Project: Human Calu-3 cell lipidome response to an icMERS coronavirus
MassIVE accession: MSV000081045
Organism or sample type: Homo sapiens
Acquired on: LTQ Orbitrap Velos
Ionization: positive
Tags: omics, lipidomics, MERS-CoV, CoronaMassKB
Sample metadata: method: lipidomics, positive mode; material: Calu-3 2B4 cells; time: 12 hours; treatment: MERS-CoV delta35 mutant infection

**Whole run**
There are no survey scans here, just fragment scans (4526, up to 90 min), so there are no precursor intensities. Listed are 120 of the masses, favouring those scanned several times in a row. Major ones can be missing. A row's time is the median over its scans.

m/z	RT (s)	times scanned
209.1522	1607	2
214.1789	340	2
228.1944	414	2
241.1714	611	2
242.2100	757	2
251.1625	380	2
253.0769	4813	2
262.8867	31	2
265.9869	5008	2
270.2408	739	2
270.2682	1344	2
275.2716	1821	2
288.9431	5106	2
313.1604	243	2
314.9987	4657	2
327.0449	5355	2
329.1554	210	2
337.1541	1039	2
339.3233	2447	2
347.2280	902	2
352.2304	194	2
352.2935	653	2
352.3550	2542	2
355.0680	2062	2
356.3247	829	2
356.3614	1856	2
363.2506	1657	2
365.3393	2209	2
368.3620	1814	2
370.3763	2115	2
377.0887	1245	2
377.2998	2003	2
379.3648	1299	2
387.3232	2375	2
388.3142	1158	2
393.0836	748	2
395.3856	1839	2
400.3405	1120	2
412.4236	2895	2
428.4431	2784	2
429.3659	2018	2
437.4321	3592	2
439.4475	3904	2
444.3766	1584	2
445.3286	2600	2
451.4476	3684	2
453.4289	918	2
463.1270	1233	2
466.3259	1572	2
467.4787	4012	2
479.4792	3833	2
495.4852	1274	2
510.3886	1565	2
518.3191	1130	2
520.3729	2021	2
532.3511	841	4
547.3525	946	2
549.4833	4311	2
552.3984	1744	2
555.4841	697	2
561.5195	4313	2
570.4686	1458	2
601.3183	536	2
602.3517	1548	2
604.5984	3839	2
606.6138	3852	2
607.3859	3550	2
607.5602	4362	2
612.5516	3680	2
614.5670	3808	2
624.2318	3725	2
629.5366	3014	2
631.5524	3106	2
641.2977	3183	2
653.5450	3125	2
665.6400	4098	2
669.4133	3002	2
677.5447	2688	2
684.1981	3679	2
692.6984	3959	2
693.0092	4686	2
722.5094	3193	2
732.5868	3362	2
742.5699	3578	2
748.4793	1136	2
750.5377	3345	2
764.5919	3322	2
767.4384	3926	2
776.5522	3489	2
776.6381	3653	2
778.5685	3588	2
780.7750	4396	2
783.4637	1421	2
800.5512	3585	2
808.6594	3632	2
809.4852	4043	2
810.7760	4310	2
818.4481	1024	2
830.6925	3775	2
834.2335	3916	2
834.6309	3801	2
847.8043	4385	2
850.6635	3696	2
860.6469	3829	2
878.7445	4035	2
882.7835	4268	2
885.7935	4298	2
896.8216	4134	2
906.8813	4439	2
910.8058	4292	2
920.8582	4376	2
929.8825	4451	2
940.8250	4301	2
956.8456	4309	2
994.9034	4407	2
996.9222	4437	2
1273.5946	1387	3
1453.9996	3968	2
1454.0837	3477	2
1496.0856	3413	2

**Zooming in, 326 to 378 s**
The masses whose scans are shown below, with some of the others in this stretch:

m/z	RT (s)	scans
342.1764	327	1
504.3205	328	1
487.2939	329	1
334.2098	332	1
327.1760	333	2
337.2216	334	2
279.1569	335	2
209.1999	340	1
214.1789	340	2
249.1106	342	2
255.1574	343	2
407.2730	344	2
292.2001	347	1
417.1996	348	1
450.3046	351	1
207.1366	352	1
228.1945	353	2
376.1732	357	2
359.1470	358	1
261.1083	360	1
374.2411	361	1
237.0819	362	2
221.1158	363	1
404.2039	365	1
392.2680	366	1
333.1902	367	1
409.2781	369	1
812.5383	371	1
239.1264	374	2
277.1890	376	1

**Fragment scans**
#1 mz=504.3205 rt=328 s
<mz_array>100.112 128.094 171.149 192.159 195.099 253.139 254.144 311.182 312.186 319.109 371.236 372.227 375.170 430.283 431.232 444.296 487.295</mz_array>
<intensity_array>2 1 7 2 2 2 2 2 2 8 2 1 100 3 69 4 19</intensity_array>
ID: Tentative composition C29H47NO4P+.
Peak formulas, by exact mass: 487.295 C29H44O4P+ (NH3 lost); 431.232 C25H36O4P+ (C4H11N lost); 375.170 C21H28O4P+; 319.109 C17H20O4P+
Structure candidates for C29H43O4P [M+NH4]+, most likely first: CC(C)(C)c1cc2c(c(C(C)(C)C)c1)OP(=O)(O)Oc1c(cc(C(C)(C)C)cc1C(C)(C)C)C2: 47%; none of these: 53%

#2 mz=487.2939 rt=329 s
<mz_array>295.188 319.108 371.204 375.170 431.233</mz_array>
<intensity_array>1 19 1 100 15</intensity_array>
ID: [M+H]+ of C29H43O4P; best candidate, uncertain: CC(C)(C)c1cc2c(c(C(C)(C)C)c1)OP(=O)(O)Oc1c(cc(C(C)(C)C)cc1C(C)(C)C)C2. Class: Organic phosphoric acids and derivatives.
Peak formulas, by exact mass: 431.233 C25H36O4P+ (C4H8 lost); 375.170 C21H28O4P+; 319.108 C17H20O4P+
Structure candidates for C29H43O4P [M+H]+, most likely first: CC(C)(C)c1cc2c(c(C(C)(C)C)c1)OP(=O)(O)Oc1c(cc(C(C)(C)C)cc1C(C)(C)C)C2: 53%; CC(C)(C)c1ccc2c(C(C)(C)C)c1Cc1c(C(C)(C)C)ccc(c1C(C)(C)C)OP(=O)(O)O2: 4%; COP1(=O)Oc2c(cc(C(C)(C)C)cc2C(C)(C)C)-c2cc(C(C)(C)C)cc(C(C)(C)C)c2O1: 4%; CC(C)(C)c1cc2c(c(C(C)(C)C)c1)Cc1c(cc(C(C)(C)C)cc1C(C)(C)C)OP(=O)(O)O2: 4%; none of these: 35%

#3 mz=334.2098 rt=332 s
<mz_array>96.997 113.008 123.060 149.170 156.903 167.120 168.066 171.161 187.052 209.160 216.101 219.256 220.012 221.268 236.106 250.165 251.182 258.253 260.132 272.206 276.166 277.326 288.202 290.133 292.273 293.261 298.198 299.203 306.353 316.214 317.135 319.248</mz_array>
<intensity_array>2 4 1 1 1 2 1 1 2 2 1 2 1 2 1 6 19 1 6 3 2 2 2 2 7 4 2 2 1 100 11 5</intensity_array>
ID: Tentative composition C18H28N3O3+. This scan alone may not settle the call.

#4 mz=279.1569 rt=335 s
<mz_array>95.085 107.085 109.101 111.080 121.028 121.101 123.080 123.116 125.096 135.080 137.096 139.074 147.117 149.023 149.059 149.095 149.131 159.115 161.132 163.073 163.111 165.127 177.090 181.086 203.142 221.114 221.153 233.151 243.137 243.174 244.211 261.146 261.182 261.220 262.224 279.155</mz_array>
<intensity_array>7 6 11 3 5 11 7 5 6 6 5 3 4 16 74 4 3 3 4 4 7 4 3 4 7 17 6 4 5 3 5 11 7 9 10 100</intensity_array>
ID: Neutral losses: H2O to 261.146. Tentative formulas, best first: C16H23O4+ 0.87; C10H24N4O3P+ 0.12. If C16H23O4+: assigned ions: 243.137 C16H19O2+, 221.153 C14H21O2+, 203.142 C14H19O+, 181.086 C10H13O3+, 177.090 C11H13O2+, 165.127 C11H17O+, 163.111 C11H15O+, 161.132 C12H17+, 149.131 C11H17+, 149.095 C10H13O+, 149.059 C9H9O2+, 149.023 C8H5O3+, 139.074 C8H11O2+, 137.096 C9H13O+, 135.080 C9H11O+, 125.096 C8H13O+, 123.116 C9H15+, 123.080 C8H11O+, 121.101 C9H13+, 121.028 C7H5O2+, 111.080 C7H11O+, 109.101 C8H13+, 107.085 C8H11+, 95.085 C7H11+. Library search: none.

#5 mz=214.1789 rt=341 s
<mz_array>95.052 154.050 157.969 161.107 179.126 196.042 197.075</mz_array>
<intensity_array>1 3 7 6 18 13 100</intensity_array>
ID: Tentative composition C12H24NO2+. Some main peaks are unassigned, so the spectrum may be mixed.

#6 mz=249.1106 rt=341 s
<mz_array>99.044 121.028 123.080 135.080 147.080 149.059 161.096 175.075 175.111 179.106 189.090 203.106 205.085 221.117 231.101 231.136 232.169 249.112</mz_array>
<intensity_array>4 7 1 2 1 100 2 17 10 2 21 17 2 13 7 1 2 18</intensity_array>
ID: Ion formula C14H17O4+; adduct and structure open.
Peak formulas, by exact mass: 249.112 C14H17O4+ precursor; 231.101 C14H15O3+ (H2O lost); 221.117 C13H17O3+ (CO lost); 203.106 C13H15O2+ (CH2O2 lost); 189.090 C12H13O2+ (C2H4O2 lost); 175.111 C12H15O+ (C2H2O3 lost); 175.075 C11H11O2+ (C3H6O2 lost); 149.059 C9H9O2+; 121.028 C7H5O2+; 99.044 C5H7O2+

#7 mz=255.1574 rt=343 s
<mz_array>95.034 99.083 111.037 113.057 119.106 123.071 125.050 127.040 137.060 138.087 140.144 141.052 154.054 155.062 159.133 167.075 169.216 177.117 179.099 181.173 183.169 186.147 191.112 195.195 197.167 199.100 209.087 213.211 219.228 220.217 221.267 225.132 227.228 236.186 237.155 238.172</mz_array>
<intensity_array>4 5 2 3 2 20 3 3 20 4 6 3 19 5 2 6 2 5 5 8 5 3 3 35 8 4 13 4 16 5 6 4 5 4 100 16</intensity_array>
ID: Tentative composition C14H23O4+. This scan alone may not settle the call. Some main peaks are unassigned, so the spectrum may be mixed.

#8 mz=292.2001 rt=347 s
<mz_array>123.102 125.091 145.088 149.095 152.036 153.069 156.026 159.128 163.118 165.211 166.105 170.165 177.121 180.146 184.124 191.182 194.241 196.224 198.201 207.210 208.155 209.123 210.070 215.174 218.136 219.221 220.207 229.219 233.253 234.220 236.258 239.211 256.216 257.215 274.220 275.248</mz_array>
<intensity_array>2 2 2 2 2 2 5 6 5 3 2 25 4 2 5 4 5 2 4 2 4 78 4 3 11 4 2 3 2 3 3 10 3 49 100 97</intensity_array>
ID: Tentative composition C16H26N3O2+. This scan alone may not settle the call. Some main peaks are unassigned, so the spectrum may be mixed.

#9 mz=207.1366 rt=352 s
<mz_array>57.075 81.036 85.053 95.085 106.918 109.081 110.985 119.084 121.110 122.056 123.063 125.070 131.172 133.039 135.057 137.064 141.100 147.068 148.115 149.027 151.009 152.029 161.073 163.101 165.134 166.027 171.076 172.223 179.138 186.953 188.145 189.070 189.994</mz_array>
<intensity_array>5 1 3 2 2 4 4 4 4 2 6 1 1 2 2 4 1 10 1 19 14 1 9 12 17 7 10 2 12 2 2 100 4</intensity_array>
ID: Ion formula C13H19O2+; adduct and structure open. This scan alone may not settle the call. Some main peaks are unassigned, so the spectrum may be mixed.

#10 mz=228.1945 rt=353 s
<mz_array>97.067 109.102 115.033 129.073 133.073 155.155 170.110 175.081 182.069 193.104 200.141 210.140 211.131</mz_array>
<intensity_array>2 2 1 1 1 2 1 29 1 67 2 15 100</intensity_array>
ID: Tentative composition C13H26NO2+. This scan alone may not settle the call. Some main peaks are unassigned, so the spectrum may be mixed.

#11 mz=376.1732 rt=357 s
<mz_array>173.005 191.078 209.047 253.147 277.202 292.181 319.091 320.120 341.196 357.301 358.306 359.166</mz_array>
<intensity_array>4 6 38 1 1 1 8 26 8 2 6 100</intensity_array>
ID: Tentative composition C20H26NO6+. This scan alone may not settle the call. Some main peaks are unassigned, so the spectrum may be mixed.

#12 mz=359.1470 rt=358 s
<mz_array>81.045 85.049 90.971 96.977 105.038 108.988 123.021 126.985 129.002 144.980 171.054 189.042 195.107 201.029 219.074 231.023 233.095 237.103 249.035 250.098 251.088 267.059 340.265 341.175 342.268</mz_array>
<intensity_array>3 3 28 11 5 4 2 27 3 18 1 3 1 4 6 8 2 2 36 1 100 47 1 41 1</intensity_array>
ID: Tentative composition C20H23O6+. This scan alone may not settle the call. Some main peaks are unassigned, so the spectrum may be mixed.

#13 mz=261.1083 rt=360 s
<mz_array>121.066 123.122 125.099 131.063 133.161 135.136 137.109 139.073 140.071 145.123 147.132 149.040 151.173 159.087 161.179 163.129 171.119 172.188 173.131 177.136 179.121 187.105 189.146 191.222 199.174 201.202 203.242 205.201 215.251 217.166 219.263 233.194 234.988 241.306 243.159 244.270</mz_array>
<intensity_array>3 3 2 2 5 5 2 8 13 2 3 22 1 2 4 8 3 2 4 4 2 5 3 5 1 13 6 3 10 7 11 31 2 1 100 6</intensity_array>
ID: Tentative composition C13H18NaO4+. This ion alone may not settle the call. Some main peaks are unassigned, so the spectrum may be mixed.

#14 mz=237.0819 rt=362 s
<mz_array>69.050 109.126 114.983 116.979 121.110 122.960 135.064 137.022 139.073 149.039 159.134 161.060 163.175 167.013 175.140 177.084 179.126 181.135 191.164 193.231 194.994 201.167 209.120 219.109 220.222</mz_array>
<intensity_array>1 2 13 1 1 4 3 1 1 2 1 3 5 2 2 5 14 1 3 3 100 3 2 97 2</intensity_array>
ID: Reads as inorganic or metal-containing ion. This scan alone may not settle the call.

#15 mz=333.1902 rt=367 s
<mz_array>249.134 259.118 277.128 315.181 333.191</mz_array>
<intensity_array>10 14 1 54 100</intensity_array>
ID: Ion C17H25N4O3+, likely [M+H]+ of C17H24N4O3; structure open.
Peak formulas, by exact mass: 333.191 C17H25N4O3+ precursor; 315.181 C17H23N4O2+ (H2O lost); 259.118 C13H15N4O2+ (C4H10O lost); 249.134 C12H17N4O2+ (C5H8O lost)
Structure candidates for C17H24N4O3 [M+H]+, most likely first: CN(C)c1cc2c(cc1NC(=O)C(C)(C)C)n(C)c(=O)c(=O)n2C: 13%; CC(C)c1cnc2c(c1NC(=O)C(C)(C)C)c(=O)n(C)c(=O)n2C: 7%; CCCc1cnc2c(c1NC(=O)C(C)(C)C)c(=O)n(C)c(=O)n2C: 5%; none of these: 75%

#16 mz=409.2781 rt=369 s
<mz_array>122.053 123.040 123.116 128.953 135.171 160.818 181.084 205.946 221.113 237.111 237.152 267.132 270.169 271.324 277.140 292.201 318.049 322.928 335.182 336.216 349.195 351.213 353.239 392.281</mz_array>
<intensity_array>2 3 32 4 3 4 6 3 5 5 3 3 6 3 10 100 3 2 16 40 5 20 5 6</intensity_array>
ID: Small ions: 123.116 C9H15+. Tentative formulas, best first: C21H37N4O4+ 0.38. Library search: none.

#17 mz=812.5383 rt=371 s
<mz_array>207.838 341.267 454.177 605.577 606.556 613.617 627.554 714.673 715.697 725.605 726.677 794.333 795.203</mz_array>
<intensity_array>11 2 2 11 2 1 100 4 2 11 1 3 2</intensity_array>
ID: Tentative composition C44H79NO10P+.
Peak formulas, by exact mass: 627.554 C38H75O6+

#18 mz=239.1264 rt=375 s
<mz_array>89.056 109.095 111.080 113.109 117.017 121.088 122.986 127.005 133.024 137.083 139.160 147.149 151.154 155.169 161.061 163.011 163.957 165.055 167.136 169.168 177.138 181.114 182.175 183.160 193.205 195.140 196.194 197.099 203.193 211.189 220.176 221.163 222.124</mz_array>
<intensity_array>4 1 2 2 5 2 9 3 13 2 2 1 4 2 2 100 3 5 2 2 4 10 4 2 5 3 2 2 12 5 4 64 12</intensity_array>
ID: Tentative composition C13H19O4+. This scan alone may not settle the call. Some main peaks are unassigned, so the spectrum may be mixed.

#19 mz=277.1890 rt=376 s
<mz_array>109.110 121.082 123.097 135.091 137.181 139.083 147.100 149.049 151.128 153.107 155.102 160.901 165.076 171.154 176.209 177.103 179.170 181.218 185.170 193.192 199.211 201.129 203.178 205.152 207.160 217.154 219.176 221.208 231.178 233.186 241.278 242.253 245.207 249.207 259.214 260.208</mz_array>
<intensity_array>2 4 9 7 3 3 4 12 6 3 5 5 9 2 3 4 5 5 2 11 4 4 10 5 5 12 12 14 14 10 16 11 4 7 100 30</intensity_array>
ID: Tentative composition C16H25N2O2+. This scan alone may not settle the call. Some main peaks are unassigned, so the spectrum may be mixed.

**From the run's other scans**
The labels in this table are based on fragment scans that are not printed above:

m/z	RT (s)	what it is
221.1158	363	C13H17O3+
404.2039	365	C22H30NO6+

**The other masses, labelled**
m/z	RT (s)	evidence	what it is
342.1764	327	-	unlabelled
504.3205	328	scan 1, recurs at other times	tentatively C29H47NO4P+ (perhaps background, or a peak's tail)
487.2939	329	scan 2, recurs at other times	tentatively CC(C)(C)c1cc2c(c(C(C)(C)C)c1)OP(=O)(O)Oc1c(cc(C(C)(C)C)cc1C(C)(C)C)C2, C29H43O4P [M+H]+, usually a lab contaminant (perhaps background, or a peak's tail)
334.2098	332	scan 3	tentatively C18H28N3O3+
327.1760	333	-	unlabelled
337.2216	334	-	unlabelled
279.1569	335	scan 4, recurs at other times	unlabelled (perhaps background, or a peak's tail)
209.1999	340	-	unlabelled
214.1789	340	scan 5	tentatively C12H24NO2+ (the spectrum may be mixed)
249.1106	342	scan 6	C14H17O4+
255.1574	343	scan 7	tentatively C14H23O4+ (the spectrum may be mixed)
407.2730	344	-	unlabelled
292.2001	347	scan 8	tentatively C16H26N3O2+ (the spectrum may be mixed)
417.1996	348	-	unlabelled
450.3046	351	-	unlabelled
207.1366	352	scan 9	probably C13H19O2+ (the spectrum may be mixed)
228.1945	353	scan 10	tentatively C13H26NO2+ (the spectrum may be mixed)
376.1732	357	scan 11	tentatively C20H26NO6+ (the spectrum may be mixed)
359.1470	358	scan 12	tentatively C20H23O6+ (the spectrum may be mixed)
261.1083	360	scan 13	tentatively C13H18NaO4+ (the spectrum may be mixed)
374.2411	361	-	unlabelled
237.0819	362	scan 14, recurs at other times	probably an inorganic or metal-containing ion (perhaps background, or a peak's tail)
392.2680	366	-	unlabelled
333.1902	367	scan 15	probably C17H24N4O3 [M+H]+
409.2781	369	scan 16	unlabelled
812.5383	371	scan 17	tentatively C44H79NO10P+
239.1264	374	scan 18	tentatively C13H19O4+ (the spectrum may be mixed)
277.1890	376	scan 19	tentatively C16H25N2O2+ (the spectrum may be mixed)